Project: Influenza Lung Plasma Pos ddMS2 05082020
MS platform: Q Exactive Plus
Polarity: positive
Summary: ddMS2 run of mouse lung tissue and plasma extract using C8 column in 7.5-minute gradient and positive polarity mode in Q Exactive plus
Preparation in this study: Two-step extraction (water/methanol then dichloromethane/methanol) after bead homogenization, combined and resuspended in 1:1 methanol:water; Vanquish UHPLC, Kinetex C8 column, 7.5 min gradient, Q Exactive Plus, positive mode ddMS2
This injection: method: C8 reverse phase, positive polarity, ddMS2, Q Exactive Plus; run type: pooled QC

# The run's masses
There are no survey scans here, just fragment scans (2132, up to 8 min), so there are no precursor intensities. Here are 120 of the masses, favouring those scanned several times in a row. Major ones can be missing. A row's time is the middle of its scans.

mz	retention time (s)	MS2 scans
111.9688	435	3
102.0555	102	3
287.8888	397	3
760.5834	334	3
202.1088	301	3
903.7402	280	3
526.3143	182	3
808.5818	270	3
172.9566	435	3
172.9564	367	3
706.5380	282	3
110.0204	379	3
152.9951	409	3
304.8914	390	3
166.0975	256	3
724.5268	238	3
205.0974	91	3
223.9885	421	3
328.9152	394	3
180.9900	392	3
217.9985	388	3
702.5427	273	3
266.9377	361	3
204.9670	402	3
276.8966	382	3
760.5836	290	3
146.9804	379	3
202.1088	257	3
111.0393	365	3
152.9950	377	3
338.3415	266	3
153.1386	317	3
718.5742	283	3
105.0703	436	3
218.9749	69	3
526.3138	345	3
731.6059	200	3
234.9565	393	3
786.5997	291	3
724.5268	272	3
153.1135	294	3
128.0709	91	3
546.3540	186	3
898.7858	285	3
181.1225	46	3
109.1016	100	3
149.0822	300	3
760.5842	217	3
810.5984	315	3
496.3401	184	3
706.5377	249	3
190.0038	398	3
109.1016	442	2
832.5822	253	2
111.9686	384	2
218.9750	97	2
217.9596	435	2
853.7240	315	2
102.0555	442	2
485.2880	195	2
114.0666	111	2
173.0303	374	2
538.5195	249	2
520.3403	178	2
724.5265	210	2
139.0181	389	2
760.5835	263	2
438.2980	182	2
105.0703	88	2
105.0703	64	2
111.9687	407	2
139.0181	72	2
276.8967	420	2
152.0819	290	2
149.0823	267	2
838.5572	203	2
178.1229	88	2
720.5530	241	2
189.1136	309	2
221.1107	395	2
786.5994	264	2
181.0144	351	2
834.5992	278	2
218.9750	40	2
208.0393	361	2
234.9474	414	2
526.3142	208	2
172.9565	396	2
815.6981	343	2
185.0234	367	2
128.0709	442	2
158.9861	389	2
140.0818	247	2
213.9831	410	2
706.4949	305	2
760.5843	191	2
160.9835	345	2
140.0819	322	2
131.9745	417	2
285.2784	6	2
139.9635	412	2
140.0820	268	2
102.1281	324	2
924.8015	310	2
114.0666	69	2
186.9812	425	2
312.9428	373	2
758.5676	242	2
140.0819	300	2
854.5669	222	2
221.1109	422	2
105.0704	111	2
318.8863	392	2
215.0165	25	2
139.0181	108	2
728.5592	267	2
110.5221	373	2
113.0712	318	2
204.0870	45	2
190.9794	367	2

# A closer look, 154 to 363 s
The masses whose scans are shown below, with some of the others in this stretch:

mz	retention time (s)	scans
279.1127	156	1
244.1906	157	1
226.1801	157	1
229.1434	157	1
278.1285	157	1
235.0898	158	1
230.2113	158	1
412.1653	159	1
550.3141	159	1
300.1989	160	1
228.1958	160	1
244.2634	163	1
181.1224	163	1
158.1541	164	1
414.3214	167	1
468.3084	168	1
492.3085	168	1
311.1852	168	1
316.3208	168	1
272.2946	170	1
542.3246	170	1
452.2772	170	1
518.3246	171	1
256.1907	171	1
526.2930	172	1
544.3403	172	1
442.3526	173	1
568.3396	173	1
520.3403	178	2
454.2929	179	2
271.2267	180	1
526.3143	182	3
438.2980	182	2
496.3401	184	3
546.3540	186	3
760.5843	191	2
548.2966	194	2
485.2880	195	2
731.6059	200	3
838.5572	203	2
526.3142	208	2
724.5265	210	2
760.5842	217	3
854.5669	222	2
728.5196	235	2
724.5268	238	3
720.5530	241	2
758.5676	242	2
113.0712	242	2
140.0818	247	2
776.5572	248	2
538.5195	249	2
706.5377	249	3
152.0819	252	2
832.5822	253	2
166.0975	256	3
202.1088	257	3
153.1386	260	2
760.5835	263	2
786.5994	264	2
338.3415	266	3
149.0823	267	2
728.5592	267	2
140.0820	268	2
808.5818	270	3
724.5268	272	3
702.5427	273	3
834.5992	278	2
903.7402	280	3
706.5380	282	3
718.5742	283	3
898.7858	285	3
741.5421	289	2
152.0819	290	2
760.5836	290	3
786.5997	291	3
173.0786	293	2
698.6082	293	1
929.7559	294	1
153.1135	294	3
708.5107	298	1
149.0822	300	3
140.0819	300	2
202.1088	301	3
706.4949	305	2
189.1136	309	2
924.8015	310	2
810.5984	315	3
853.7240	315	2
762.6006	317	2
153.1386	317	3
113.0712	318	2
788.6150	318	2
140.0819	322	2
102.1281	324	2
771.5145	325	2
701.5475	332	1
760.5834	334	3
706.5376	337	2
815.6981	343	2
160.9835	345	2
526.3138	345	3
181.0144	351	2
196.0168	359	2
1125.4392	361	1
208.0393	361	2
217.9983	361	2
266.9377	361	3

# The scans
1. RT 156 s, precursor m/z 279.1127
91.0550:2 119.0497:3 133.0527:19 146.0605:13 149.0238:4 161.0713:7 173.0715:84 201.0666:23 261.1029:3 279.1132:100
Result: C17H15N2O2+; most likely C17H14N2O2 as [M+H]+. No structure assigned. (p = 1.00).
Candidates for C17H14N2O2 [M+H]+, with the chance of each: 3-benzyl-5-(4-hydroxyphenyl)-1H-pyrazin-2-one, O=c1[nH]cc(-c2ccc(O)cc2)nc1Cc1ccccc1: 15% | something else: 85%
Peaks: 133.0527: C8H7NO+• | 146.0605: C9H8NO+ | 161.0713: C9H9N2O+ | 173.0715: C10H9N2O+ | 201.0666: C11H9N2O2+ loss of C6H6 | 279.1132: C17H15N2O2+ (precursor)

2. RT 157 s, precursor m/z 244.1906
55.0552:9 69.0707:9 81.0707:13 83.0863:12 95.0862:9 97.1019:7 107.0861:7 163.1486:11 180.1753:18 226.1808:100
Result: C13H26NO3+; most likely C13H25NO3 as [M+H]+. No structure assigned. (p = 0.99). Class: Fatty Acyls.
Candidates for C13H25NO3 [M+H]+, with the chance of each: 13-amino-13-oxotridecanoic acid, NC(=O)CCCCCCCCCCCC(=O)O (in silico): 21% | something else: 79%
Peaks: 55.0552: C4H7+ | 69.0707: C5H9+ | 81.0707: C6H9+ | 83.0863: C6H11+ | 95.0862: C7H11+ | 97.1019: C7H13+ | 107.0861: C8H11+ | 163.1486: C12H19+ | 180.1753: C12H22N+ loss of CH2O2 + H2O | 226.1808: C13H24NO2+ loss of H2O

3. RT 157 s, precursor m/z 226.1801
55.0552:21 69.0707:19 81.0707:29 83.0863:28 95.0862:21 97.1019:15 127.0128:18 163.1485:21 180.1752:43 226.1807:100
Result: Comes out with scan 2, and the two masses fit one molecule, C13H25NO3, as [M+H]+ there and [M+H-H2O]+ here. The ion is then C13H24NO2+.
Peaks: 55.0552: C4H7+ | 69.0707: C5H9+ | 81.0707: C6H9+ | 83.0863: C6H11+ | 95.0862: C7H11+ | 97.1019: C7H13+ | 163.1485: C12H19+ loss of CH5NO2 | 180.1752: C12H22N+ loss of CH2O2 | 226.1807: C13H24NO2+ (precursor)

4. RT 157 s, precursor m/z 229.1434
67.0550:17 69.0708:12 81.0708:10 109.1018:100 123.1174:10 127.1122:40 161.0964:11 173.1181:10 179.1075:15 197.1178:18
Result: C12H21O4+; most likely C12H20O4 as [M+H]+. No structure assigned. (p = 0.98). Class: Keto acids and derivatives.
Peaks: 67.0550: C5H7+ | 69.0708: C5H9+ | 81.0708: C6H9+ | 109.1018: C8H13+ | 123.1174: C9H15+ | 127.1122: C8H15O+ | 161.0964: C11H13O+ | 173.1181: C9H17O3+ loss of C3H4O | 179.1075: C11H15O2+ | 197.1178: C11H17O3+ loss of CH4O

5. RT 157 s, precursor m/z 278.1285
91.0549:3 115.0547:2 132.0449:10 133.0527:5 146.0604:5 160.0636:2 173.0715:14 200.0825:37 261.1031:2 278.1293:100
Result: C17H15N3O, [M+H]+: Coelenteramine or an isomer (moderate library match). Nc1ncc(-c2ccc(O)cc2)nc1Cc1ccccc1. (Benzenoids / Phenols).
Peaks: 132.0449: C8H6NO+ | 146.0604: C9H8NO+ | 173.0715: C10H9N2O+ | 200.0825: C11H10N3O+ loss of C6H6 | 261.1031: C17H13N2O+ loss of NH3 | 278.1293: C17H16N3O+ (precursor)

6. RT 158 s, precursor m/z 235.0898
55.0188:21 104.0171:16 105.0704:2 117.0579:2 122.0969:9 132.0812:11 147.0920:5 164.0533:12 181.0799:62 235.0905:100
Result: C12H15N2OS+; most likely C12H14N2OS as [M+H]+. No structure assigned. (p = 0.98). Class: Benzene and substituted derivatives.
Candidates for C12H14N2OS [M+H]+, with the chance of each: 2-(2,6-dimethylphenyl)imino-1,3-thiazinan-4-one, Cc1cccc(C)c1N=C1NC(=O)CCS1: 49% | 2-(2,4-dimethylphenyl)imino-1,3-thiazinan-4-one, Cc1ccc(N=C2NC(=O)CCS2)c(C)c1: 13% | something else: 38%
Peaks: 55.0188: C3H3O+ | 104.0171: C3H6NOS+ | 122.0969: C8H12N+ | 132.0812: C9H10N+ | 147.0920: C9H11N2+ loss of C3H4OS | 164.0533: C9H10NS+ loss of C3H5NO | 181.0799: C9H13N2S+ loss of C3H2O | 235.0905: C12H15N2OS+ (precursor)

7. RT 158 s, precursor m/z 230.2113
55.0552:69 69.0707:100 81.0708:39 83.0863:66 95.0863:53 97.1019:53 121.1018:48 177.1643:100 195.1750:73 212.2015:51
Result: C13H28NO2+; most likely C13H27NO2 as [M+H]+. No structure assigned. (p = 0.82). Class: Fatty Acyls.
Candidates for C13H27NO2 [M+H]+, with the chance of each: NC(=O)CCCCCCCCCCCCO (in silico): 7% | 13-amino-tridecanoic acid, NCCCCCCCCCCCCC(=O)O: 5% | 12-aminotridecanoic acid, CC(N)CCCCCCCCCCC(=O)O: 5% | something else: 83%
Peaks: 55.0552: C4H7+ | 69.0707: C5H9+ | 81.0708: C6H9+ | 83.0863: C6H11+ | 95.0863: C7H11+ | 97.1019: C7H13+ | 121.1018: C9H13+ | 177.1643: C13H21+ loss of 2 H2O + NH3 | 195.1750: C13H23O+ loss of H2O + NH3 | 212.2015: C13H26NO+ loss of H2O

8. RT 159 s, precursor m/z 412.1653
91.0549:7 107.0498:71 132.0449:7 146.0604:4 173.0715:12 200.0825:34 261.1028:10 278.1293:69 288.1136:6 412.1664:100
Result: Coelenteramide, C25H21N3O3, [M+H]+, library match (level 2). SMILES c1cc(O)ccc1-c1cnc(NC(=O)Cc2ccc(O)cc2)c(Cc2ccccc2)n1. Class: Benzenoids / Benzene and substituted derivatives.
Peaks: 91.0549: C7H7+ benzyl/tropylium | 107.0498: C7H7O+ hydroxybenzyl | 200.0825: C11H10N3O+ | 261.1028: C17H13N2O+ (piece *c1ncc(-c2ccc(O)cc2)nc1Cc1ccccc1) | 412.1664: C25H22N3O3+ (precursor)

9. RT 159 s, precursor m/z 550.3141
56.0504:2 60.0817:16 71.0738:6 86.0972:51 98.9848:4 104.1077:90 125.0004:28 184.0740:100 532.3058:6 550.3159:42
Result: Composition C26H49NO9P+; not identified further. (p = 0.93). Class: Glycerophospholipids.
Peaks: 60.0817: C3H10N+ | 86.0972: C5H12N+ | 104.1077: C5H14NO+ | 125.0004: C2H6O4P+ | 184.0740: C5H15NO4P+ | 532.3058: C26H47NO8P+ loss of H2O | 550.3159: C26H49NO9P+ (precursor)

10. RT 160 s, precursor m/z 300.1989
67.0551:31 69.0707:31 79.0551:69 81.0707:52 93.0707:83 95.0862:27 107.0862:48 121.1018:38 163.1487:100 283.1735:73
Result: Composition C16H30NO2S+; not identified further. (p = 0.93).
Peaks: 67.0551: C5H7+ | 69.0707: C5H9+ | 79.0551: C6H7+ | 81.0707: C6H9+ | 93.0707: C7H9+ | 95.0862: C7H11+ | 107.0862: C8H11+ | 121.1018: C9H13+ | 163.1487: C12H19+ | 283.1735: C16H27O2S+ loss of NH3

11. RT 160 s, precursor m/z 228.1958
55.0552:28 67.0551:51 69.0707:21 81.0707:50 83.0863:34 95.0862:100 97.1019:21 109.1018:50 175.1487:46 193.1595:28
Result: Best ion formula, uncertain: C13H26NO2+. (p = 0.90).
Peaks: 55.0552: C4H7+ | 67.0551: C5H7+ | 69.0707: C5H9+ | 81.0707: C6H9+ | 83.0863: C6H11+ | 95.0862: C7H11+ | 97.1019: C7H13+ | 109.1018: C8H13+ | 175.1487: C13H19+ loss of 2 H2O + NH3 | 193.1595: C13H21O+ loss of H2O + NH3

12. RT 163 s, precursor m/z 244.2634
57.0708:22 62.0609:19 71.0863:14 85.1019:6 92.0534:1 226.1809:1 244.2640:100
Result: Composition C15H34NO+; not identified further. (p = 1.00).
Peaks: 57.0708: C4H9+ | 62.0609: C2H8NO+ | 71.0863: C5H11+ | 85.1019: C6H13+ | 244.2640: C15H34NO+ (precursor)

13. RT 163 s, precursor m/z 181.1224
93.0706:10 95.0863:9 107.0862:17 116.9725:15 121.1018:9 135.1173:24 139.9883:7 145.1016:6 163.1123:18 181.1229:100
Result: C11H16O2, seen as [M+H]+. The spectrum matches Dihydroactinidiolide, CC1(C)CCCC2(C)OC(=O)C=C12 (MSI level 2). Compound class: Benzofurans.
Peaks: 93.0706: C7H9+ loss of C4H8O2 | 95.0863: C7H11+ loss of C4H6O2 | 107.0862: C8H11+ loss of C3H6O2 | 121.1018: C9H13+ loss of C2H4O2 | 135.1173: C10H15+ loss of CH2O2 | 145.1016: C11H13+ loss of 2 H2O | 163.1123: C11H15O+ loss of H2O | 181.1229: C11H17O2+ (precursor)

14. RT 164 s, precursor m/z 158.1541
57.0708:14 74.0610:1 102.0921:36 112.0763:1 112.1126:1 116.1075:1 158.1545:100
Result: C9H20NO+; most likely C9H19NO as [M+H]+. No structure assigned. (p = 0.98).
Peaks: 57.0708: C4H9+ | 102.0921: C5H12NO+ loss of C4H8 | 158.1545: C9H20NO+ (precursor)

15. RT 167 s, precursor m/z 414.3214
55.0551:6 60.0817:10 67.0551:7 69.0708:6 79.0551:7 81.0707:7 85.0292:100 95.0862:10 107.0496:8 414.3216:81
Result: Fragments are those of a acylcarnitine. Mass fits CAR 16:1;O, C23H43NO5, as [M+H]+.
Peaks: 55.0551: C4H7+ | 60.0817: C3H10N+ | 67.0551: C5H7+ | 69.0708: C5H9+ | 79.0551: C6H7+ | 81.0707: C6H9+ | 85.0292: C4H5O2+ | 95.0862: C7H11+ | 107.0496: C7H7O+ | 414.3216: C23H44NO5+ (precursor)

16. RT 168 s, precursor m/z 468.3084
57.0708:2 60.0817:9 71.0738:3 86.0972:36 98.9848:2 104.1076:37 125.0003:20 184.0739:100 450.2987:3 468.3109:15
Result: Fragments are those of a lysophosphatidylcholine. Mass fits LPC 14:0, C22H46NO7P, as [M+H]+.
Peaks: 60.0817: C3H10N+ | 86.0972: C5H12N+ | 104.1076: C5H14NO+ | 125.0003: C2H6O4P+ | 184.0739: C5H15NO4P+ | 468.3109: C22H47NO7P+ (precursor)

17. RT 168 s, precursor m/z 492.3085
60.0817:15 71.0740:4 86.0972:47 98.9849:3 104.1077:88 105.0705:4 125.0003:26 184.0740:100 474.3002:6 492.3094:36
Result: Fragments are those of a lysophosphatidylcholine. Mass fits LPC 16:2, C24H46NO7P, as [M+H]+.
Peaks: 60.0817: C3H10N+ | 86.0972: C5H12N+ | 104.1077: C5H14NO+ | 125.0003: C2H6O4P+ | 184.0740: C5H15NO4P+ | 474.3002: C24H45NO6P+ loss of H2O | 492.3094: C24H47NO7P+ (precursor)

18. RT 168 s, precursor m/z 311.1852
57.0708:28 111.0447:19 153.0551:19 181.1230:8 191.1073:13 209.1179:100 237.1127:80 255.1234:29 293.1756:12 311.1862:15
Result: Composition C17H27O5+; not identified further. (p = 0.99).
Peaks: 57.0708: C4H9+ | 111.0447: C6H7O2+ | 153.0551: C8H9O3+ | 181.1230: C11H17O2+ | 191.1073: C12H15O2+ | 209.1179: C12H17O3+ | 237.1127: C13H17O4+ loss of C4H10O | 255.1234: C13H19O5+ loss of C4H8 | 293.1756: C17H25O4+ loss of H2O | 311.1862: C17H27O5+ (precursor)

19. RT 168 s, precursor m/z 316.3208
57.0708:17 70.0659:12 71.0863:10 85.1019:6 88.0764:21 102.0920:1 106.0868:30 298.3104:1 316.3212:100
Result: Composition C19H42NO2+; not identified further. (p = 1.00).
Peaks: 57.0708: C4H9+ | 71.0863: C5H11+ | 85.1019: C6H13+ | 316.3212: C19H42NO2+ (precursor)

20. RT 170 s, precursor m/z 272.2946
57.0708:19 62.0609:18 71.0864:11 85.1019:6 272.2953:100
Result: C17H38NO+; most likely C17H37NO as [M+H]+. No structure assigned. (p = 0.99).
Candidates for C17H37NO [M+H]+, with the chance of each: CCCCCCCCCCCCCC(C)NCCO (in silico): 12% | 2-pentadecoxyethanamine, CCCCCCCCCCCCCCCOCCN: 10% | something else: 78%
Peaks: 57.0708: C4H9+ | 62.0609: C2H8NO+ | 71.0864: C5H11+ | 85.1019: C6H13+ | 272.2953: C17H38NO+ (precursor)

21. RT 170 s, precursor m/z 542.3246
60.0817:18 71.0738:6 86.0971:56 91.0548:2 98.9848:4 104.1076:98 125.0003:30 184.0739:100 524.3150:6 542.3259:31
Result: LPC 20:5, C28H48NO7P, [M+H]+; lysophosphatidylcholine by its class-specific fragments.
Peaks: 60.0817: C3H10N+ | 86.0971: C5H12N+ | 98.9848: H4O4P+ | 104.1076: C5H14NO+ | 125.0003: C2H6O4P+ | 184.0739: C5H15NO4P+ | 524.3150: C28H47NO6P+ loss of H2O | 542.3259: C28H49NO7P+ (precursor)

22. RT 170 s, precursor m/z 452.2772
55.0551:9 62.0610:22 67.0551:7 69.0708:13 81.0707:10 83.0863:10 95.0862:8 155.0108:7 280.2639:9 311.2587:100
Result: Comes out with scan 15, and together they fit one molecule, C23H43NO5, as [M+H]+ there and [M+K]+ here. Without that clue: Fragments are those of a lysophosphatidylethanolamine. Mass fits LPE 16:1, C21H42NO7P, as [M+H]+.
Peaks: 55.0551: C4H7+ | 62.0610: C2H8NO+ | 67.0551: C5H7+ | 69.0708: C5H9+ | 81.0707: C6H9+ | 83.0863: C6H11+ | 95.0862: C7H11+ | 155.0108: C3H8O5P+ | 311.2587: C19H35O3+

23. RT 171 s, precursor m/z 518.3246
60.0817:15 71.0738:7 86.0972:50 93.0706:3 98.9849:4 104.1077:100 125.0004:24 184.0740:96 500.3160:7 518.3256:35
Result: Lipid: LPC 18:3 (C26H48NO7P, [M+H]+).
Peaks: 60.0817: C3H10N+ | 86.0972: C5H12N+ | 104.1077: C5H14NO+ | 125.0004: C2H6O4P+ | 184.0740: C5H15NO4P+ | 500.3160: C26H47NO6P+ loss of H2O | 518.3256: C26H49NO7P+ (precursor)

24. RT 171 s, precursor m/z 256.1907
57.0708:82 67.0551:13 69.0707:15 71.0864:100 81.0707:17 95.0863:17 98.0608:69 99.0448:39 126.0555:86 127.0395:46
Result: Composition C14H26NO3+; not identified further. (p = 1.00).
Peaks: 57.0708: C4H9+ | 67.0551: C5H7+ | 69.0707: C5H9+ | 71.0864: C5H11+ | 81.0707: C6H9+ | 95.0863: C7H11+ | 98.0608: C5H8NO+ | 99.0448: C5H7O2+ | 126.0555: C6H8NO2+ | 127.0395: C6H7O3+

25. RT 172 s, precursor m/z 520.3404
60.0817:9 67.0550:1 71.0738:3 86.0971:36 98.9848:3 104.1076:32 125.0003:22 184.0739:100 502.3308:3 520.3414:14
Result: Level 3: LPC 18:2 | C26H50NO7P | [M+H]+.
Peaks: 60.0817: C3H10N+ | 86.0971: C5H12N+ | 104.1076: C5H14NO+ | 125.0003: C2H6O4P+ | 184.0739: C5H15NO4P+ | 520.3414: C26H51NO7P+ (precursor)

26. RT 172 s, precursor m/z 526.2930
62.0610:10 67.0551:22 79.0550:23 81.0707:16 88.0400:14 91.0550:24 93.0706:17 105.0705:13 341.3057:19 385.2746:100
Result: Lipid: LPE 22:6 (C27H44NO7P, [M+H]+). The chain is known only by its carbons and double bonds.
Peaks: 62.0610: C2H8NO+ | 67.0551: C5H7+ | 79.0550: C6H7+ | 81.0707: C6H9+ | 88.0400: C3H6NO2+ | 91.0550: C7H7+ | 93.0706: C7H9+ | 105.0705: C8H9+ | 341.3057: C21H41O3+

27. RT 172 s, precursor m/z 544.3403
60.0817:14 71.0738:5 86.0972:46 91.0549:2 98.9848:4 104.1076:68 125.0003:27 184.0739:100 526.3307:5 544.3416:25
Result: Lipid: LPC 20:4 (C28H50NO7P, [M+H]+).
Peaks: 60.0817: C3H10N+ | 86.0972: C5H12N+ | 104.1076: C5H14NO+ | 125.0003: C2H6O4P+ | 184.0739: C5H15NO4P+ | 526.3307: C28H49NO6P+ loss of H2O | 544.3416: C28H51NO7P+ (precursor)

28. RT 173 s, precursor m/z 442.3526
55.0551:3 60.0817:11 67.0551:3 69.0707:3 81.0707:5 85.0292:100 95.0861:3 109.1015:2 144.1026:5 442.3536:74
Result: Lipid: CAR 18:1;O (C25H47NO5, [M+H]+).
Peaks: 60.0817: C3H10N+ | 81.0707: C6H9+ | 85.0292: C4H5O2+ | 144.1026: C7H14NO2+ | 442.3536: C25H48NO5+ (precursor)

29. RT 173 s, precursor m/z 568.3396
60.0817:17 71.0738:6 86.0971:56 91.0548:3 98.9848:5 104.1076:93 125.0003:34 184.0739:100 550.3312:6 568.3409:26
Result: lysophosphatidylcholine; LPC 22:6; C30H50NO7P; [M+H]+.
Peaks: 60.0817: C3H10N+ | 86.0971: C5H12N+ | 98.9848: H4O4P+ | 104.1076: C5H14NO+ | 125.0003: C2H6O4P+ | 184.0739: C5H15NO4P+ | 550.3312: C30H49NO6P+ loss of H2O | 568.3409: C30H51NO7P+ (precursor)

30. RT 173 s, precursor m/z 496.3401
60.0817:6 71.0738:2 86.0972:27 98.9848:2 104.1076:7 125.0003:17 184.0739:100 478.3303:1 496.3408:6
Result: Fragments are those of a lysophosphatidylcholine. Mass fits LPC 16:0, C24H50NO7P, as [M+H]+.
Peaks: 60.0817: C3H10N+ | 86.0972: C5H12N+ | 104.1076: C5H14NO+ | 125.0003: C2H6O4P+ | 184.0739: C5H15NO4P+ | 496.3408: C24H51NO7P+ (precursor)

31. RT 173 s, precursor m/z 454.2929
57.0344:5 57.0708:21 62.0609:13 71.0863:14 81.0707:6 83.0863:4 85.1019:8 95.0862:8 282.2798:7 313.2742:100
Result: Fragments are those of a lysophosphatidylethanolamine. Mass fits LPE 16:0, C21H44NO7P, as [M+H]+.
Peaks: 57.0344: C3H5O+ | 57.0708: C4H9+ | 62.0609: C2H8NO+ | 71.0863: C5H11+ | 81.0707: C6H9+ | 83.0863: C6H11+ | 85.1019: C6H13+ | 95.0862: C7H11+ | 282.2798: C18H36NO+

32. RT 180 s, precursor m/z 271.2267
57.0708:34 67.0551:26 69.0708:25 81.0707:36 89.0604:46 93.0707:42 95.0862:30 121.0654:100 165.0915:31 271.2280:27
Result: Best ion formula, uncertain: C16H31O3+. (p = 0.88).
Peaks: 57.0708: C4H9+ | 67.0551: C5H7+ | 69.0708: C5H9+ | 81.0707: C6H9+ | 93.0707: C7H9+ | 95.0862: C7H11+ | 121.0654: C8H9O+ | 271.2280: C16H31O3+ (precursor)

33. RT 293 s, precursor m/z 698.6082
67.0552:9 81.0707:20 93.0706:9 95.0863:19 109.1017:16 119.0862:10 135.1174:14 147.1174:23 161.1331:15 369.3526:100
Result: C45H80NO4+; most likely C45H76O4 as [M+NH4]+. No structure assigned. (p = 0.90). Class: Steroids and steroid derivatives.
Peaks: 67.0552: C5H7+ | 81.0707: C6H9+ | 93.0706: C7H9+ | 95.0863: C7H11+ | 109.1017: C8H13+ | 119.0862: C9H11+ | 135.1174: C10H15+ | 147.1174: C11H15+ | 161.1331: C12H17+ | 369.3526: C27H45+

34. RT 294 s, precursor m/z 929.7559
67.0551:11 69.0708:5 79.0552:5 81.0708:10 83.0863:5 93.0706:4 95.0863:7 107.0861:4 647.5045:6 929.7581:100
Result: Best ion formula, uncertain: C59H102NaO6+.
Peaks: 67.0551: C5H7+ | 69.0708: C5H9+ | 79.0552: C6H7+ | 81.0708: C6H9+ | 83.0863: C6H11+ | 93.0706: C7H9+ | 95.0863: C7H11+ | 107.0861: C8H11+ | 647.5045: C41H68NaO4+ | 929.7581: C59H102NaO6+ (precursor)

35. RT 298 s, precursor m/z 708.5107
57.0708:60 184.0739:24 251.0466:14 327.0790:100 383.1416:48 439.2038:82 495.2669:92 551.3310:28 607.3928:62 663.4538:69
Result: Small ions: 57.0708 C4H9+.

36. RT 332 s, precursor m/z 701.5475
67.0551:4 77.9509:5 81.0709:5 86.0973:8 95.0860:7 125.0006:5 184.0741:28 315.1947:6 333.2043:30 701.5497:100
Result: Small ions: 95.0860 C7H11+, 86.0973 C5H12N+, 81.0709 C6H9+, 67.0551 C5H7+.

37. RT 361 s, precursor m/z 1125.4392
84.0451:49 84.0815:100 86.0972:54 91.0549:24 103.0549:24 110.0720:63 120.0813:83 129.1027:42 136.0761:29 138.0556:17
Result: Small ions: 138.0556 C7H8NO2+, 120.0813 C8H10N+, 110.0720 C5H8N3+, 103.0549 C8H7+, 91.0549 C7H7+, 86.0972 C5H12N+, 84.0815 C5H10N+, 84.0451 C4H6NO+. Possible markers: 120.0813 (phenylalanine immonium), 110.0720 (histidine immonium), 91.0549 (benzyl or tropylium).

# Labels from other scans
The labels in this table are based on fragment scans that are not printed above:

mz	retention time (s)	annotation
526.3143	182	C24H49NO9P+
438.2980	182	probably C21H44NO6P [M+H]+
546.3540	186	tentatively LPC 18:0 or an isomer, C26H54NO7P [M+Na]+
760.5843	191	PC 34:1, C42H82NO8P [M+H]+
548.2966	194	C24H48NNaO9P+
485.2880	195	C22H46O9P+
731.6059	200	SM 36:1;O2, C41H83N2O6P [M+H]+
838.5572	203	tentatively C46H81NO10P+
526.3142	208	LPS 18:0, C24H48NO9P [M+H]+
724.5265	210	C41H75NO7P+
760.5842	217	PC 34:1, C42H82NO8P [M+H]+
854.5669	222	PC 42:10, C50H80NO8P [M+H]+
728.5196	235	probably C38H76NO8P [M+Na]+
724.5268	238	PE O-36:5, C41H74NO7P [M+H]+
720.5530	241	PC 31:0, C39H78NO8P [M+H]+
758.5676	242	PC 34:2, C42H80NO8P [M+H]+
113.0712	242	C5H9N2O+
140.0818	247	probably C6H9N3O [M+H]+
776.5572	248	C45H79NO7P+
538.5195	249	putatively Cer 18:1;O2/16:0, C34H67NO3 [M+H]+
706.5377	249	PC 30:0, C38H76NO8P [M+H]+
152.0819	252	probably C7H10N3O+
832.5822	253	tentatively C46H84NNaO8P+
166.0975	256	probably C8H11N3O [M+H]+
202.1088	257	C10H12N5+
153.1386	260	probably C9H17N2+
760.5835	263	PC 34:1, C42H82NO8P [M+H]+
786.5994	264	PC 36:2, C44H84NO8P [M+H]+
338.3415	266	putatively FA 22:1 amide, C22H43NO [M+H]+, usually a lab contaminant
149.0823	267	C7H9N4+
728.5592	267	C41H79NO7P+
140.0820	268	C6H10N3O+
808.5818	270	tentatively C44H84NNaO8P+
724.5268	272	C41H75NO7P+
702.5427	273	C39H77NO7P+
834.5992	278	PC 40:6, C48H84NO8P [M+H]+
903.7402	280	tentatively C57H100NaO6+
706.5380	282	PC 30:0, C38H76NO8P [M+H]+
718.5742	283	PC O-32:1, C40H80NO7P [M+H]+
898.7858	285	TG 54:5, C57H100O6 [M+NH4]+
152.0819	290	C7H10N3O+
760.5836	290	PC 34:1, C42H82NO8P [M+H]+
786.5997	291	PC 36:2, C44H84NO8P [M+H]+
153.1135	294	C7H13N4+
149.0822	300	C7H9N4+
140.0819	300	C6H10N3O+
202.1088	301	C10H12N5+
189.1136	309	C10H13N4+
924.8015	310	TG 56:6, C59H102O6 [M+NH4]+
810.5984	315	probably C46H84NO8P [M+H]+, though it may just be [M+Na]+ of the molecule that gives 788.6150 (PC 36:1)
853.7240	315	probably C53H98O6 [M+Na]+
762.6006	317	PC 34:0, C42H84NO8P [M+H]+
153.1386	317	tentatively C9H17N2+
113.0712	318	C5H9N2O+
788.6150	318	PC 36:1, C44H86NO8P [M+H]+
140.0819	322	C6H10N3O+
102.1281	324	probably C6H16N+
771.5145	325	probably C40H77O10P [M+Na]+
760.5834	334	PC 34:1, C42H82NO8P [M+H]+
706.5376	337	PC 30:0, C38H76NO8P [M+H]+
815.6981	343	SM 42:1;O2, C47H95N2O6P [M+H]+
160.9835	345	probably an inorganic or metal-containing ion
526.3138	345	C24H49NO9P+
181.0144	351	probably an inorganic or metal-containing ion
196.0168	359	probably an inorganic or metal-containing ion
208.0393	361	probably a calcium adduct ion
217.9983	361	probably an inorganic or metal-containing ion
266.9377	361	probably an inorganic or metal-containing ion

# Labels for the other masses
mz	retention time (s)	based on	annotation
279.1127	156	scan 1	probably C17H14N2O2 [M+H]+
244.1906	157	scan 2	probably C13H25NO3 [M+H]+
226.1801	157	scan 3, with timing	probably [M+H-H2O]+ of the molecule that gives 244.1906 (C13H25NO3)
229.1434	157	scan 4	probably C12H20O4 [M+H]+
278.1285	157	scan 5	tentatively Coelenteramine or an isomer, C17H15N3O [M+H]+
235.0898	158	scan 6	probably C12H14N2OS [M+H]+
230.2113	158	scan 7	probably C13H27NO2 [M+H]+
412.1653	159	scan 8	putatively Coelenteramide, C25H21N3O3 [M+H]+
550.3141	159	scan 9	C26H49NO9P+
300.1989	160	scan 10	C16H30NO2S+
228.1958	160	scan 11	tentatively C13H26NO2+
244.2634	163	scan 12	C15H34NO+
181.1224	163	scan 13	putatively Dihydroactinidiolide, C11H16O2 [M+H]+
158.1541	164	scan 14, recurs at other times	probably C9H19NO [M+H]+ (perhaps background, or a peak's tail)
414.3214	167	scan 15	CAR 16:1;O, C23H43NO5 [M+H]+
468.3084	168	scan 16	LPC 14:0, C22H46NO7P [M+H]+
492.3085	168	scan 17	LPC 16:2, C24H46NO7P [M+H]+
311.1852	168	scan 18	C17H27O5+
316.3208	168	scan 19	C19H42NO2+
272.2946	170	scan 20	probably C17H37NO [M+H]+
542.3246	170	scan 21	LPC 20:5, C28H48NO7P [M+H]+
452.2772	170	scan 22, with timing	LPE 16:1, C21H42NO7P [M+H]+, though it may just be [M+K]+ of the molecule that gives 414.3214 (CAR 16:1;O)
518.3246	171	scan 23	LPC 18:3, C26H48NO7P [M+H]+
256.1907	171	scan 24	C14H26NO3+
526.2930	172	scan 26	LPE 22:6, C27H44NO7P [M+H]+
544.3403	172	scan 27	LPC 20:4, C28H50NO7P [M+H]+
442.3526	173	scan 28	CAR 18:1;O, C25H47NO5 [M+H]+
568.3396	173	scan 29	LPC 22:6, C30H50NO7P [M+H]+
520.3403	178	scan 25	LPC 18:2, C26H50NO7P [M+H]+
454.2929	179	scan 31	LPE 16:0, C21H44NO7P [M+H]+
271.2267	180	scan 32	tentatively C16H31O3+
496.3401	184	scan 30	LPC 16:0, C24H50NO7P [M+H]+
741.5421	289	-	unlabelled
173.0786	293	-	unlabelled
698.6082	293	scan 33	probably C45H76O4 [M+NH4]+
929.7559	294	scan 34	tentatively C59H102NaO6+
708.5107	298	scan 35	unlabelled
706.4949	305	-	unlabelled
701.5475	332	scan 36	unlabelled
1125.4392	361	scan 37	unlabelled

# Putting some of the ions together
- At 157 s, 2 masses probably come from one molecule, C13H25NO3: 244.1906 [M+H]+ and 226.1801 [M+H-H2O]+.